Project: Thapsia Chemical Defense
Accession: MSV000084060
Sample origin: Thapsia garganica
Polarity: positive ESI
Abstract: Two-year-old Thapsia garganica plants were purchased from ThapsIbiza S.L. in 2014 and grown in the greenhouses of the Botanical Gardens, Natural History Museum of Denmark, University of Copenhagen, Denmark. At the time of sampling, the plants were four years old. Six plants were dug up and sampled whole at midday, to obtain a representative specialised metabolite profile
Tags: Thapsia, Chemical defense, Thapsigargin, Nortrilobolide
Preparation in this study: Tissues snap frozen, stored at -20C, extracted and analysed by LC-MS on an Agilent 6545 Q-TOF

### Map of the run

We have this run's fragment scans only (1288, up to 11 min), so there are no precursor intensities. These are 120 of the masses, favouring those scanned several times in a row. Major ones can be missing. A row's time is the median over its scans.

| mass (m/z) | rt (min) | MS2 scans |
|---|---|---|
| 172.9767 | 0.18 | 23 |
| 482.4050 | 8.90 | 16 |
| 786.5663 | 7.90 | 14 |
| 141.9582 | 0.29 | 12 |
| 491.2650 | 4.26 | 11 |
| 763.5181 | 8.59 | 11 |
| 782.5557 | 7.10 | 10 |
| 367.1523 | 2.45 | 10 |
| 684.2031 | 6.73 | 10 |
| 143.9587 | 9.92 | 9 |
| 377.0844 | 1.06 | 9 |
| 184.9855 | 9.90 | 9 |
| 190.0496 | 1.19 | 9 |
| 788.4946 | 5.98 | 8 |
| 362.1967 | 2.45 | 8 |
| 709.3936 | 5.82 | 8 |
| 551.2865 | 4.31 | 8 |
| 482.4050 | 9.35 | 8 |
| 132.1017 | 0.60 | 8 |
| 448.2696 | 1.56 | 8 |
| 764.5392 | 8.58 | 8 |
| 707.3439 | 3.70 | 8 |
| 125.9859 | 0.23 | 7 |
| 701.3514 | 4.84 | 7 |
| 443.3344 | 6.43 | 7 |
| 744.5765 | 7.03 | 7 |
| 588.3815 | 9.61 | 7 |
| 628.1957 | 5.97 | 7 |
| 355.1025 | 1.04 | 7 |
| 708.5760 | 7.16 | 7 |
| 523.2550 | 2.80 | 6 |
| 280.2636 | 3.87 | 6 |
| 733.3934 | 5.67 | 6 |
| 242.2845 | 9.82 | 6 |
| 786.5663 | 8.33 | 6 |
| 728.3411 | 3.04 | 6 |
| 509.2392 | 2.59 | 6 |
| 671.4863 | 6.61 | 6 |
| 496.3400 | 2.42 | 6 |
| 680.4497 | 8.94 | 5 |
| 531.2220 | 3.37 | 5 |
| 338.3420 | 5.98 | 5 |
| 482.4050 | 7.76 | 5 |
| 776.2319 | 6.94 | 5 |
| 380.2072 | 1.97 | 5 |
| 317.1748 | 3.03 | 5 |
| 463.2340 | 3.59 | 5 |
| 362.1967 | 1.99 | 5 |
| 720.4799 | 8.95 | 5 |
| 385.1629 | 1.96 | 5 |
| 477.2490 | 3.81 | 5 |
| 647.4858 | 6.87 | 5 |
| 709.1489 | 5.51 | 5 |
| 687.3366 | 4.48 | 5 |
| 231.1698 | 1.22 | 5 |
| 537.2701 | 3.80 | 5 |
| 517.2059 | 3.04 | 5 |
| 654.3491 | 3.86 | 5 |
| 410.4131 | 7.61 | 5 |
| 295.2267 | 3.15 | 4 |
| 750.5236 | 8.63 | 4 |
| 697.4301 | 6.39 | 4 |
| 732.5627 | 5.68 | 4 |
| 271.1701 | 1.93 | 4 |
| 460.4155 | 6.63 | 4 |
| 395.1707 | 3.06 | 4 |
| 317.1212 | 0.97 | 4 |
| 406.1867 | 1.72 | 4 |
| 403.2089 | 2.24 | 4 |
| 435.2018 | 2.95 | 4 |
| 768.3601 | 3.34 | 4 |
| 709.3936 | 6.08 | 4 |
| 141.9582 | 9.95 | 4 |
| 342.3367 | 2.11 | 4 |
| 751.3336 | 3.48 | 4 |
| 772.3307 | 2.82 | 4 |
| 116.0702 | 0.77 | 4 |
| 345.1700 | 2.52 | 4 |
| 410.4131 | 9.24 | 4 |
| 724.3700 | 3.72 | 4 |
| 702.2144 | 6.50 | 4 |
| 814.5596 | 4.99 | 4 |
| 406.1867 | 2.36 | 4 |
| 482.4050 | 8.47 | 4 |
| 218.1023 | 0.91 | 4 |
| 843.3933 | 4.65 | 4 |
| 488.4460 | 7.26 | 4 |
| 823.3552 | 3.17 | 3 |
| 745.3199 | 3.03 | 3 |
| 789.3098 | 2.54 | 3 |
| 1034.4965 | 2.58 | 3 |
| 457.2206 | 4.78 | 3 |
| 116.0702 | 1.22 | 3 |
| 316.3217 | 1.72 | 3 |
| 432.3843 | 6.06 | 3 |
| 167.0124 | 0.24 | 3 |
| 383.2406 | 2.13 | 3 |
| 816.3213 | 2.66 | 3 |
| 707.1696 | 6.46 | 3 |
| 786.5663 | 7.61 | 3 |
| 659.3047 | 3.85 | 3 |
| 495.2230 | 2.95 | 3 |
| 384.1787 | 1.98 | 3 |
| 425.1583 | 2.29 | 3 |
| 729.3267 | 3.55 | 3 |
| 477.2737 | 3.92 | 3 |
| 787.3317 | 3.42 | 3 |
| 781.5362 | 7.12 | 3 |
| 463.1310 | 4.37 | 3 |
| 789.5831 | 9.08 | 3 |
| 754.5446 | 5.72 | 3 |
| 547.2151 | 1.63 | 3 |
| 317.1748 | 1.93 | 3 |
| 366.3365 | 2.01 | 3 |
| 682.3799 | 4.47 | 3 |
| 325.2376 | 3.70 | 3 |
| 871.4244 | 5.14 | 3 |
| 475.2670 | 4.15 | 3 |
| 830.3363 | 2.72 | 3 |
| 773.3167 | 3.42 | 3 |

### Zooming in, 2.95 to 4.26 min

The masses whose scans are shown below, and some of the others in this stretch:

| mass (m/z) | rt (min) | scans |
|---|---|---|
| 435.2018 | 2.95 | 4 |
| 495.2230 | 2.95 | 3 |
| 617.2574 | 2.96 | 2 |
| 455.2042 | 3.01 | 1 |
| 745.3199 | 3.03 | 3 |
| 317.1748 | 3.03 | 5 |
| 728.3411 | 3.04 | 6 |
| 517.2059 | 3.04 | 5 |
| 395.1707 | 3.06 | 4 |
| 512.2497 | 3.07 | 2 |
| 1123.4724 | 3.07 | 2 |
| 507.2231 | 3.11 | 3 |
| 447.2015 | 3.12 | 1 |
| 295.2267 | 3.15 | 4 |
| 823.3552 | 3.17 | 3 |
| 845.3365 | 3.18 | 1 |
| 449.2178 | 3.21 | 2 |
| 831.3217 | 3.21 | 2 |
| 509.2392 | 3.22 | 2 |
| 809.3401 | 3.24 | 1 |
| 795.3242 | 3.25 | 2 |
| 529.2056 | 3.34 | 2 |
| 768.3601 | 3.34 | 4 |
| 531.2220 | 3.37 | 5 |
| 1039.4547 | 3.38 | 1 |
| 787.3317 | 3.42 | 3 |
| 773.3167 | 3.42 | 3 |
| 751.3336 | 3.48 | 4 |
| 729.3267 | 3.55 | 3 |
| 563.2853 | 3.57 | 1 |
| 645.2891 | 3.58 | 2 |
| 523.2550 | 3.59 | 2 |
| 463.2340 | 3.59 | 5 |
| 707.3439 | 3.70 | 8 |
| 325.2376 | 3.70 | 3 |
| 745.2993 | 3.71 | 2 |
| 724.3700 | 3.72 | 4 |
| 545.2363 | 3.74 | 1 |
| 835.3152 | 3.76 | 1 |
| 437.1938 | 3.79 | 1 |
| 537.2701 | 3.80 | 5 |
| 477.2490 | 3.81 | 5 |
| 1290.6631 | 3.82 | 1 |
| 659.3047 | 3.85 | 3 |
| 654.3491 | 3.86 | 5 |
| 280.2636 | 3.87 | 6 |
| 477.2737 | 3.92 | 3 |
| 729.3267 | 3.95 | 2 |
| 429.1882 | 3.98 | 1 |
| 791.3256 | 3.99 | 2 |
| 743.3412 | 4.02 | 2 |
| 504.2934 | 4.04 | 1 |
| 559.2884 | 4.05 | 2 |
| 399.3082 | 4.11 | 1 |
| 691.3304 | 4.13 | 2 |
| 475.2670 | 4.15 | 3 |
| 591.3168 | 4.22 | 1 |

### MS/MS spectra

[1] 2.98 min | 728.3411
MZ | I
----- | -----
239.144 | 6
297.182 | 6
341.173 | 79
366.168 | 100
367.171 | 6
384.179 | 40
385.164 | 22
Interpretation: Formula candidates: C35H55NO13P+ 0.11.

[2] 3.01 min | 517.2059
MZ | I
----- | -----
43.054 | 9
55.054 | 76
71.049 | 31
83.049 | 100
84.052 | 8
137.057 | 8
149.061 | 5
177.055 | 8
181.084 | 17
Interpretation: Tentatively CC=C(C)C(=O)OC(c1cc(OC)c2c(c1)OCO2)C(C)OC(=O)C(C)(O)C(C)OC(=O)CCC (C25H34O10, [M+Na]+).
Chance of each structure for C25H34O10 [M+Na]+: CC=C(C)C(=O)OC(c1cc(OC)c2c(c1)OCO2)C(C)OC(=O)C(C)(O)C(C)OC(=O)CCC: 0.56; none of these: 0.44
Peaks: m/z 43.054 C3H7+; m/z 55.054 C4H7+; m/z 71.049 C4H7O+; m/z 83.049 C5H7O+; m/z 137.057 C6H10NaO2+; m/z 177.055 C10H9O3+; m/z 181.084 C10H13O3+

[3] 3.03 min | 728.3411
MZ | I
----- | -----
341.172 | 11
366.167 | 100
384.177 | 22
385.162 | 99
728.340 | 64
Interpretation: Formula candidates: C35H55NO13P+ 0.12.

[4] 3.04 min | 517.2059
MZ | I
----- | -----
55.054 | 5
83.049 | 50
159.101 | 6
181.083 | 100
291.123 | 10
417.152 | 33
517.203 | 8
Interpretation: Likely formula C25H34O10 ([M+Na]+, ion C25H34NaO10+).
Chance of each structure for C25H34O10 [M+Na]+: CC=C(C)C(=O)OC(c1cc(OC)c2c(c1)OCO2)C(C)OC(=O)C(C)(O)C(C)OC(=O)CCC: 0.48; CC=C(C)C(=O)OC(c1cc(OC)c2c(c1)OCO2)C(C)OC(=O)C(O)C(C)OC(=O)CC(C)C: 0.09; COc1cc(C(OC(=O)C=C(C)C)C(C)OC(=O)C(O)C(C)OC(=O)CC(C)C)cc2c1OCO2: 0.03; none of these: 0.40
Peaks: m/z 55.054 C4H7+; m/z 83.049 C5H7O+; m/z 159.101 C8H15O3+; m/z 181.083 C8H14NaO3+; m/z 291.123 C16H19O5+; m/z 517.203 C25H34NaO10+ (precursor)

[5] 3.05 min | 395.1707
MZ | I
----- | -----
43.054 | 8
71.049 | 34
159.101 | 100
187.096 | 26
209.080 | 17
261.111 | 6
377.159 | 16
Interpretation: Tentative composition C20H27O8+. Possibly formed in the source.
Peaks: m/z 43.054 C3H7+; m/z 71.049 C4H7O+; m/z 159.101 C8H15O3+; m/z 187.096 C9H15O4+; m/z 209.080 C11H13O4+; m/z 261.111 C15H17O4+; m/z 377.159 C20H25O7+

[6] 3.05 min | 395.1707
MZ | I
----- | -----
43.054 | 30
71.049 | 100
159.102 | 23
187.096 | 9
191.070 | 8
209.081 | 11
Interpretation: Tentative composition C20H27O8+. Possibly formed in the source.
Peaks: m/z 43.054 C3H7+; m/z 71.049 C4H7O+; m/z 159.102 C8H15O3+; m/z 187.096 C9H15O4+; m/z 191.070 C11H11O3+; m/z 209.081 C11H13O4+

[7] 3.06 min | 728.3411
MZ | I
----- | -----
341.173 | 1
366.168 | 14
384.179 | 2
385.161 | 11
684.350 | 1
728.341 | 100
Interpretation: Formula candidates: C35H55NO13P+ 0.12.

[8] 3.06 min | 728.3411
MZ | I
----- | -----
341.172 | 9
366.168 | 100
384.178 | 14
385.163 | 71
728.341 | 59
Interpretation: Formula candidates: C42H50NO10+ 0.10.

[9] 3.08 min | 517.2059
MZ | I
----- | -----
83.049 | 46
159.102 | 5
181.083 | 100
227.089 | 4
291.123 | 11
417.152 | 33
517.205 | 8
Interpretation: Likely formula C25H34O10 ([M+Na]+, ion C25H34NaO10+).
Chance of each structure for C25H34O10 [M+Na]+: CC=C(C)C(=O)OC(c1cc(OC)c2c(c1)OCO2)C(C)OC(=O)C(C)(O)C(C)OC(=O)CCC: 0.48; CC=C(C)C(=O)OC(c1cc(OC)c2c(c1)OCO2)C(C)OC(=O)C(O)C(C)OC(=O)CC(C)C: 0.09; COc1cc(C(OC(=O)C=C(C)C)C(C)OC(=O)C(O)C(C)OC(=O)CC(C)C)cc2c1OCO2: 0.03; none of these: 0.40
Peaks: m/z 83.049 C5H7O+; m/z 159.102 C8H15O3+; m/z 181.083 C8H14NaO3+; m/z 291.123 C16H19O5+; m/z 517.205 C25H34NaO10+ (precursor)

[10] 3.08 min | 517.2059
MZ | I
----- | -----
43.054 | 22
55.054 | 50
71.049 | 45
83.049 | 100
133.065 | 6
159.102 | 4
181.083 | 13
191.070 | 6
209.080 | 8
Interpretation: Tentatively CC=C(C)C(=O)OC(c1cc(OC)c2c(c1)OCO2)C(C)OC(=O)C(C)(O)C(C)OC(=O)CCC (C25H34O10, [M+Na]+).
Chance of each structure for C25H34O10 [M+Na]+: CC=C(C)C(=O)OC(c1cc(OC)c2c(c1)OCO2)C(C)OC(=O)C(C)(O)C(C)OC(=O)CCC: 0.57; none of these: 0.43
Peaks: m/z 43.054 C3H7+; m/z 55.054 C4H7+; m/z 71.049 C4H7O+; m/z 83.049 C5H7O+; m/z 133.065 C9H9O+; m/z 159.102 C8H15O3+; m/z 181.083 C8H14NaO3+; m/z 191.070 C11H11O3+; m/z 209.080 C11H13O4+

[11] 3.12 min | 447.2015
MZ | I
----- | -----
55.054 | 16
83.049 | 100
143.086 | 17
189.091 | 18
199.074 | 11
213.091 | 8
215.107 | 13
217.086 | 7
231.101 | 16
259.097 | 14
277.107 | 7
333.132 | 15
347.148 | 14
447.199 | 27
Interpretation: Tentative composition C24H31O8+.
Peaks: m/z 55.054 C4H7+; m/z 83.049 C5H7O+; m/z 189.091 C12H13O2+; m/z 199.074 C13H11O2+; m/z 213.091 C14H13O2+; m/z 217.086 C13H13O3+; m/z 231.101 C14H15O3+; m/z 277.107 C15H17O5+; m/z 333.132 C18H21O6+; m/z 347.148 C19H23O6+; m/z 447.199 C24H31O8+ (precursor)

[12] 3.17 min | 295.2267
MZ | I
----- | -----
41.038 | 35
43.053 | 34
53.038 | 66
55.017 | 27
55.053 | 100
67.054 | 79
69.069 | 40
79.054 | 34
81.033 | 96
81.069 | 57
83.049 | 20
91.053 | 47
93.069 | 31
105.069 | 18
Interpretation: Likely formula C18H30O3 ([M+H]+, ion C18H31O3+).
Peaks: m/z 41.038 C3H5+; m/z 43.053 C3H7+; m/z 53.038 C4H5+; m/z 55.017 C3H3O+; m/z 55.053 C4H7+; m/z 67.054 C5H7+; m/z 69.069 C5H9+; m/z 79.054 C6H7+; m/z 81.033 C5H5O+; m/z 81.069 C6H9+; m/z 83.049 C5H7O+; m/z 91.053 C7H7+; m/z 93.069 C7H9+; m/z 105.069 C8H9+

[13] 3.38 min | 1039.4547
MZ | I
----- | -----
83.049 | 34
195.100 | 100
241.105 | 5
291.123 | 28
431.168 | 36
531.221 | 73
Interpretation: Composition C52H72NaO20+; not identified further. Class: Benzodioxoles.
Peaks: m/z 83.049 C5H7O+; m/z 291.123 C16H19O5+

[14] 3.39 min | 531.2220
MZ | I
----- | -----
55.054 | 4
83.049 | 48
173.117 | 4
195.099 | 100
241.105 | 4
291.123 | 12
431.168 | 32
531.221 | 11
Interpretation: Tentatively CC=C(C)C(=O)OC(c1cc(OC)c2c(c1)OCO2)C(C)OC(=O)C(C)(O)C(C)OC(=O)CC(C)C or a related isomer (C26H36O10, [M+Na]+). Class: Benzodioxoles.
Chance of each structure for C26H36O10 [M+Na]+: CC=C(C)C(=O)OC(c1cc(OC)c2c(c1)OCO2)C(C)OC(=O)C(C)(O)C(C)OC(=O)CC(C)C: 0.37; CC=C(C)C(=O)OC(c1cc(OC)c2c(c1)OCO2)C(C)OC(=O)C(C)(O)C(C)OC(=O)C(C)CC: 0.26; COc1cc(C(OC(=O)C=C(C)C)C(C)OC(=O)C(C)(O)C(C)OC(=O)CC(C)C)cc2c1OCO2: 0.07; none of these: 0.30
Peaks: m/z 55.054 C4H7+; m/z 83.049 C5H7O+; m/z 173.117 C9H17O3+; m/z 195.099 C9H16NaO3+; m/z 291.123 C16H19O5+; m/z 531.221 C26H36NaO10+ (precursor)

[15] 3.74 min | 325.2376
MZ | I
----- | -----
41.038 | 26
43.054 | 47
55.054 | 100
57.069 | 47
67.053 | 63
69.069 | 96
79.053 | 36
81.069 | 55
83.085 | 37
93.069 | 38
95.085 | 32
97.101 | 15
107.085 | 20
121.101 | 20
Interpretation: Composition C19H33O4+; not identified further.
Peaks: m/z 41.038 C3H5+; m/z 43.054 C3H7+; m/z 55.054 C4H7+; m/z 57.069 C4H9+; m/z 67.053 C5H7+; m/z 69.069 C5H9+; m/z 79.053 C6H7+; m/z 81.069 C6H9+; m/z 83.085 C6H11+; m/z 93.069 C7H9+; m/z 95.085 C7H11+; m/z 97.101 C7H13+; m/z 107.085 C8H11+; m/z 121.101 C9H13+

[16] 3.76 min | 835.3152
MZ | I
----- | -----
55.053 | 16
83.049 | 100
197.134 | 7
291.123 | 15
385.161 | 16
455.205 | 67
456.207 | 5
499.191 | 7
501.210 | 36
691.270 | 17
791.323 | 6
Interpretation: Small ions: 83.049 C5H7O+, 55.053 C4H7+.

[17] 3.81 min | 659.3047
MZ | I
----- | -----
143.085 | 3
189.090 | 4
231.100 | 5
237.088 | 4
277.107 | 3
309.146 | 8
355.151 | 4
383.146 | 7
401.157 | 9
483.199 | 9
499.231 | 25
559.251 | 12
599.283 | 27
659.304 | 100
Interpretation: Likely formula C33H48O12 ([M+Na]+, ion C33H48NaO12+). Class: Carboxylic acids and derivatives.
Chance of each structure for C33H48O12 [M+Na]+: CC=C(C)C(=O)OC1C(C)=C2C(C1OC(=O)CCCCCCC)C(C)(OC(C)=O)CC(OC(=O)CC)C1(O)C2OC(=O)C1(C)O: 0.07; CC=C(C)C(=O)OC1C(C)=C2C(C1OC(=O)CCCCC)C(C)(OC(C)=O)CC(OC(=O)C(C)CC)C1(O)C2OC(=O)C1(C)O (in silico): 0.07; CC=C(C)C(=O)OC1C(C)=C2C(C1OC(=O)CCCCC)C(C)(OC(C)=O)CC(OC(=O)CCC)C1(O)C2OC2OCOC21C: 0.04; none of these: 0.82
Peaks: m/z 143.085 C11H11+; m/z 189.090 C12H13O2+; m/z 231.100 C14H15O3+; m/z 277.107 C15H17O5+; m/z 483.199 C25H32NaO8+; m/z 659.304 C33H48NaO12+ (precursor)

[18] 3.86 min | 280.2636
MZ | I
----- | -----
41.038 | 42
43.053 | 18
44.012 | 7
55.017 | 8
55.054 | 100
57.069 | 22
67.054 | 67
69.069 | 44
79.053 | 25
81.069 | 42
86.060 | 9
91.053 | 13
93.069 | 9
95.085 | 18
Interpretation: Composition C18H34NO+; not identified further.
Peaks: m/z 41.038 C3H5+; m/z 43.053 C3H7+; m/z 44.012 CH2NO+; m/z 55.017 C3H3O+; m/z 55.054 C4H7+; m/z 57.069 C4H9+; m/z 67.054 C5H7+; m/z 69.069 C5H9+; m/z 79.053 C6H7+; m/z 81.069 C6H9+; m/z 86.060 C4H8NO+; m/z 91.053 C7H7+; m/z 93.069 C7H9+; m/z 95.085 C7H11+

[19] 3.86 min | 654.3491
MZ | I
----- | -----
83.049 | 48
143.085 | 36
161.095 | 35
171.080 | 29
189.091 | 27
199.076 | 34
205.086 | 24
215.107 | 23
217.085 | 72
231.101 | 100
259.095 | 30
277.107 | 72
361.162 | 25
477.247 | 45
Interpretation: Appears at about the same time as scan 17, and together they fit one molecule, C33H48O12, as [M+Na]+ there and [M+NH4]+ here. The ion is then C33H52NO12+.
Peaks: m/z 83.049 C5H7O+; m/z 143.085 C11H11+; m/z 161.095 C11H13O+; m/z 171.080 C12H11O+; m/z 189.091 C12H13O2+; m/z 199.076 C13H11O2+; m/z 205.086 C12H13O3+; m/z 217.085 C13H13O3+; m/z 231.101 C14H15O3+; m/z 259.095 C15H15O4+; m/z 277.107 C15H17O5+; m/z 361.162 C20H25O6+; m/z 477.247 C26H37O8+

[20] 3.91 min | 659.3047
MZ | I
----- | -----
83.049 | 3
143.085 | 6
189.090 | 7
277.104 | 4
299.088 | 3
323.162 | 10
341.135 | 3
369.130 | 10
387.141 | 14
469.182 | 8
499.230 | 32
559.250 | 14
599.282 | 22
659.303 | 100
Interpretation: Likely formula C33H48O12 ([M+Na]+, ion C33H48NaO12+). Class: Carboxylic acids and derivatives.
Chance of each structure for C33H48O12 [M+Na]+: CC=C(C)C(=O)OC1C(C)=C2C(C1OC(=O)CCCCCC)C(C)(OC(C)=O)CC(OC(=O)CCC)C1(O)C2OC(=O)C1(C)O (in silico): 0.11; CC=C(C)C(=O)OC1C(C)=C2C(C1OC(=O)CCCCCCC)C(C)(OC(C)=O)CC(OC(=O)CC)C1(O)C2OC(=O)C1(C)O: 0.08; CC=C(C)C(=O)OC1C(C)=C2C(C1OC(=O)CCCCC)C(C)(OC(C)=O)CC(OC(=O)CCC)C1(O)C2OC2OCOC21C: 0.06; none of these: 0.75
Peaks: m/z 83.049 C5H7O+; m/z 143.085 C11H11+; m/z 189.090 C12H13O2+; m/z 469.182 C24H30NaO8+; m/z 659.303 C33H48NaO12+ (precursor)

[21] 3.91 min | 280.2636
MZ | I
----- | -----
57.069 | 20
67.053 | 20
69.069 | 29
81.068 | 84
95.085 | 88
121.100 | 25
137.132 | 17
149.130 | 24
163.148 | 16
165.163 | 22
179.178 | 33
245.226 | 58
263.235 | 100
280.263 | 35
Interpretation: A weak lead: FA 18:2 amide, C18H33NO, [M+H]+.
Peaks: m/z 57.069 C4H9+; m/z 67.053 C5H7+; m/z 69.069 C5H9+; m/z 81.068 C6H9+; m/z 95.085 C7H11+; m/z 121.100 C9H13+; m/z 137.132 C10H17+; m/z 163.148 C12H19+; m/z 165.163 C12H21+; m/z 179.178 C13H23+; m/z 245.226 C18H29+; m/z 263.235 C18H31O+; m/z 280.263 C18H34NO+ (precursor)

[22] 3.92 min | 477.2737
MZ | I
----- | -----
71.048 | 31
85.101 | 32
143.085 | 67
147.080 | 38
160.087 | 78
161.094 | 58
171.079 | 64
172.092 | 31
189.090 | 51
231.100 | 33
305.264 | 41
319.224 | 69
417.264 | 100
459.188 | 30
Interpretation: Small ions: 143.085 C11H11+, 85.101 C6H13+.

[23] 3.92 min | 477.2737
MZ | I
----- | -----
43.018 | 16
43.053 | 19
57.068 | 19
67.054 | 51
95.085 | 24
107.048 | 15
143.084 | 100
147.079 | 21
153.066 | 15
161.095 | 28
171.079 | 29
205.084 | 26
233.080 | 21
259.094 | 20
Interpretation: Small ions: 143.084 C11H11+, 95.085 C7H11+, 67.054 C5H7+, 43.053 C3H7+, 43.018 C2H3O+.

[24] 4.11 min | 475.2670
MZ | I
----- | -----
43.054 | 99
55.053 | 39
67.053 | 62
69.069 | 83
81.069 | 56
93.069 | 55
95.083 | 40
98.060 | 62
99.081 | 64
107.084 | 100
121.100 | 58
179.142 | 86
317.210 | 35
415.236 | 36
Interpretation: Small ions: 93.069 C7H9+, 81.069 C6H9+, 69.069 C5H9+, 43.054 C3H7+.

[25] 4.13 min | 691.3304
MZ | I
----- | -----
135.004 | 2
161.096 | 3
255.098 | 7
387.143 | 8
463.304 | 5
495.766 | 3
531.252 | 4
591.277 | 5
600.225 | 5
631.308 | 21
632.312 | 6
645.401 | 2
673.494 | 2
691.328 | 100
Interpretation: Tentative composition C34H52NaO13+.
Peaks: m/z 135.004 C5H4NaO3+; m/z 161.096 C11H13O+; m/z 255.098 C14H16NaO3+; m/z 387.143 C21H23O7+; m/z 531.252 C27H40NaO9+; m/z 691.328 C34H52NaO13+ (precursor)

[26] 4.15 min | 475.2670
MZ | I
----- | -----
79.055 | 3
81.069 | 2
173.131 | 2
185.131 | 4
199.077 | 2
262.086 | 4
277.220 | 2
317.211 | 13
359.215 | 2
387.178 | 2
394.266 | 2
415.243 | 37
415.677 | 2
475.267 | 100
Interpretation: Tentative composition C25H40NaO7+.
Peaks: m/z 79.055 C6H7+; m/z 81.069 C6H9+; m/z 173.131 C13H17+; m/z 185.131 C14H17+; m/z 317.211 C20H29O3+; m/z 387.178 C20H28NaO6+; m/z 415.243 C23H36NaO5+; m/z 475.267 C25H40NaO7+ (precursor)

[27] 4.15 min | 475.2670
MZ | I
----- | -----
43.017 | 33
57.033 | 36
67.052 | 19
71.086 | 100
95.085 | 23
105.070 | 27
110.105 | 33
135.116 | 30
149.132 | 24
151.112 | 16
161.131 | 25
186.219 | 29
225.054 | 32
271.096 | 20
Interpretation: Small ions: 161.131 C12H17+, 151.112 C10H15O+, 149.132 C11H17+, 135.116 C10H15+, 105.070 C8H9+, 95.085 C7H11+, 71.086 C5H11+, 57.033 C3H5O+, 43.017 C2H3O+.

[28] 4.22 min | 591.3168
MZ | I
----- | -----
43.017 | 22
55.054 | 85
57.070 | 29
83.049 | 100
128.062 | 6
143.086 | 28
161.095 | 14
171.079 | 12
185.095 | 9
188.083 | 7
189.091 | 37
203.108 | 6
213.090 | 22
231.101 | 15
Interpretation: Composition C32H47O10+; not identified further.
Peaks: m/z 43.017 C2H3O+; m/z 55.054 C4H7+; m/z 57.070 C4H9+; m/z 83.049 C5H7O+; m/z 143.086 C11H11+; m/z 161.095 C11H13O+; m/z 171.079 C12H11O+; m/z 185.095 C13H13O+; m/z 189.091 C12H13O2+; m/z 213.090 C14H13O2+; m/z 231.101 C14H15O3+

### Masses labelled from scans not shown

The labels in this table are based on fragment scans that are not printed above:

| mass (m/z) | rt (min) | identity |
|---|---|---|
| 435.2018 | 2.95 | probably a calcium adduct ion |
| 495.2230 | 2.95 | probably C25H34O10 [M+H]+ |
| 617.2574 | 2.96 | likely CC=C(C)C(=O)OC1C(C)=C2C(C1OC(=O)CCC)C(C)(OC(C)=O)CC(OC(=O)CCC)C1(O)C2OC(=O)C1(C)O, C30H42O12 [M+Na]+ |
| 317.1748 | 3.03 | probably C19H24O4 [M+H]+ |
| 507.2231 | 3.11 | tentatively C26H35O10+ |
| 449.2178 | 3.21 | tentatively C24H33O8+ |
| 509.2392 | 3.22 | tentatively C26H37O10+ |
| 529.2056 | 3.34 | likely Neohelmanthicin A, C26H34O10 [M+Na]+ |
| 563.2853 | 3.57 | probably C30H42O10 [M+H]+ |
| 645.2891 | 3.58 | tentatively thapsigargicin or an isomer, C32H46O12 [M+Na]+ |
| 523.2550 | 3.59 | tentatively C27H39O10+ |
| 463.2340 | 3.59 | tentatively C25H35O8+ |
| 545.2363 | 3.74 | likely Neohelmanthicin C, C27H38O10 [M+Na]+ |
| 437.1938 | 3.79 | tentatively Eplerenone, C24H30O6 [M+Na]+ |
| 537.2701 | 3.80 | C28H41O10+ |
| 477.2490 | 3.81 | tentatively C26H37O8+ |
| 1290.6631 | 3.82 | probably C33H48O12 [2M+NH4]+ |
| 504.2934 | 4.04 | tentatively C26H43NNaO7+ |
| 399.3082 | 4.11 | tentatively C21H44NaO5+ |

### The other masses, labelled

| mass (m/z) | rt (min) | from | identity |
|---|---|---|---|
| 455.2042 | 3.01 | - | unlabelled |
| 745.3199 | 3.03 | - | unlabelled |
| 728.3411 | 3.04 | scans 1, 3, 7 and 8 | unlabelled |
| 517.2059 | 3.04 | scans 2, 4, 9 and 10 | tentatively CC=C(C)C(=O)OC(c1cc(OC)c2c(c1)OCO2)C(C)OC(=O)C(C)(O)C(C)OC(=O)CCC, C25H34O10 [M+Na]+ |
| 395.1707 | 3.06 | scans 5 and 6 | tentatively C20H27O8+ |
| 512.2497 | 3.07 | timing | probably [M+NH4]+ of the molecule that gives 517.2059 (C25H34O10) |
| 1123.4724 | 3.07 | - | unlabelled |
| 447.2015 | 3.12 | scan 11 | tentatively C24H31O8+ |
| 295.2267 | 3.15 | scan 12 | probably C18H30O3 [M+H]+ |
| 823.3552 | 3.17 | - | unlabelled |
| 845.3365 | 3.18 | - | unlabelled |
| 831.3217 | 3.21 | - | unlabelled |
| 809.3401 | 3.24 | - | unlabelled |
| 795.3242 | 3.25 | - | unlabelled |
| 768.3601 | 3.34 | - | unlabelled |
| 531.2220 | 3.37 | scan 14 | tentatively CC=C(C)C(=O)OC(c1cc(OC)c2c(c1)OCO2)C(C)OC(=O)C(C)(O)C(C)OC(=O)CC(C)C or an isomer, C26H36O10 [M+Na]+ |
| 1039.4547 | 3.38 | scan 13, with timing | probably [2M+Na]+ of the molecule that gives 531.2220 (C26H36O10) |
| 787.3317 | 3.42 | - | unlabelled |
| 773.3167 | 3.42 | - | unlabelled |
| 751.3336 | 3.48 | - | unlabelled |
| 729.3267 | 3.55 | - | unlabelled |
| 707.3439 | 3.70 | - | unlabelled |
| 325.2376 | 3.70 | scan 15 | C19H33O4+ |
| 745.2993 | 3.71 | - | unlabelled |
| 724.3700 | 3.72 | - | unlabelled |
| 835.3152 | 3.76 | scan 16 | unlabelled |
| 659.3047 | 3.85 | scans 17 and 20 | probably C33H48O12 [M+Na]+ |
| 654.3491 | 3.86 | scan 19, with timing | probably [M+NH4]+ of the molecule that gives 659.3047 (C33H48O12) |
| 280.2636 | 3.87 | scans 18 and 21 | tentatively FA 18:2 amide, C18H33NO [M+H]+ |
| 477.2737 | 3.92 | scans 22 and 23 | unlabelled |
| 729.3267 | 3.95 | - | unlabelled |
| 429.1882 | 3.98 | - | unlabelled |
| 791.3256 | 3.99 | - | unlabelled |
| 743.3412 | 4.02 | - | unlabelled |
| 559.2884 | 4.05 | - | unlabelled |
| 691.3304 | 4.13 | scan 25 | tentatively C34H52NaO13+ |
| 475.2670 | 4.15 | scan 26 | tentatively C25H40NaO7+ |
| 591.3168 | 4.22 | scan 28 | C32H47O10+ |

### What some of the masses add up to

- At 3.04 min, 2 masses probably come from one molecule, tentatively CC=C(C)C(=O)OC(c1cc(OC)c2c(c1)OCO2)C(C)OC(=O)C(C)(O)C(C)OC(=O)CCC (C25H34O10): 517.2059 [M+Na]+ and 512.2497 [M+NH4]+.
- At 3.37 min, 2 masses probably come from one molecule, tentatively CC=C(C)C(=O)OC(c1cc(OC)c2c(c1)OCO2)C(C)OC(=O)C(C)(O)C(C)OC(=O)CC(C)C or an isomer (C26H36O10): 531.2220 [M+Na]+ and 1039.4547 [2M+Na]+.
- At 3.85 min, 2 masses probably come from one molecule, C33H48O12: 659.3047 [M+Na]+ and 654.3491 [M+NH4]+.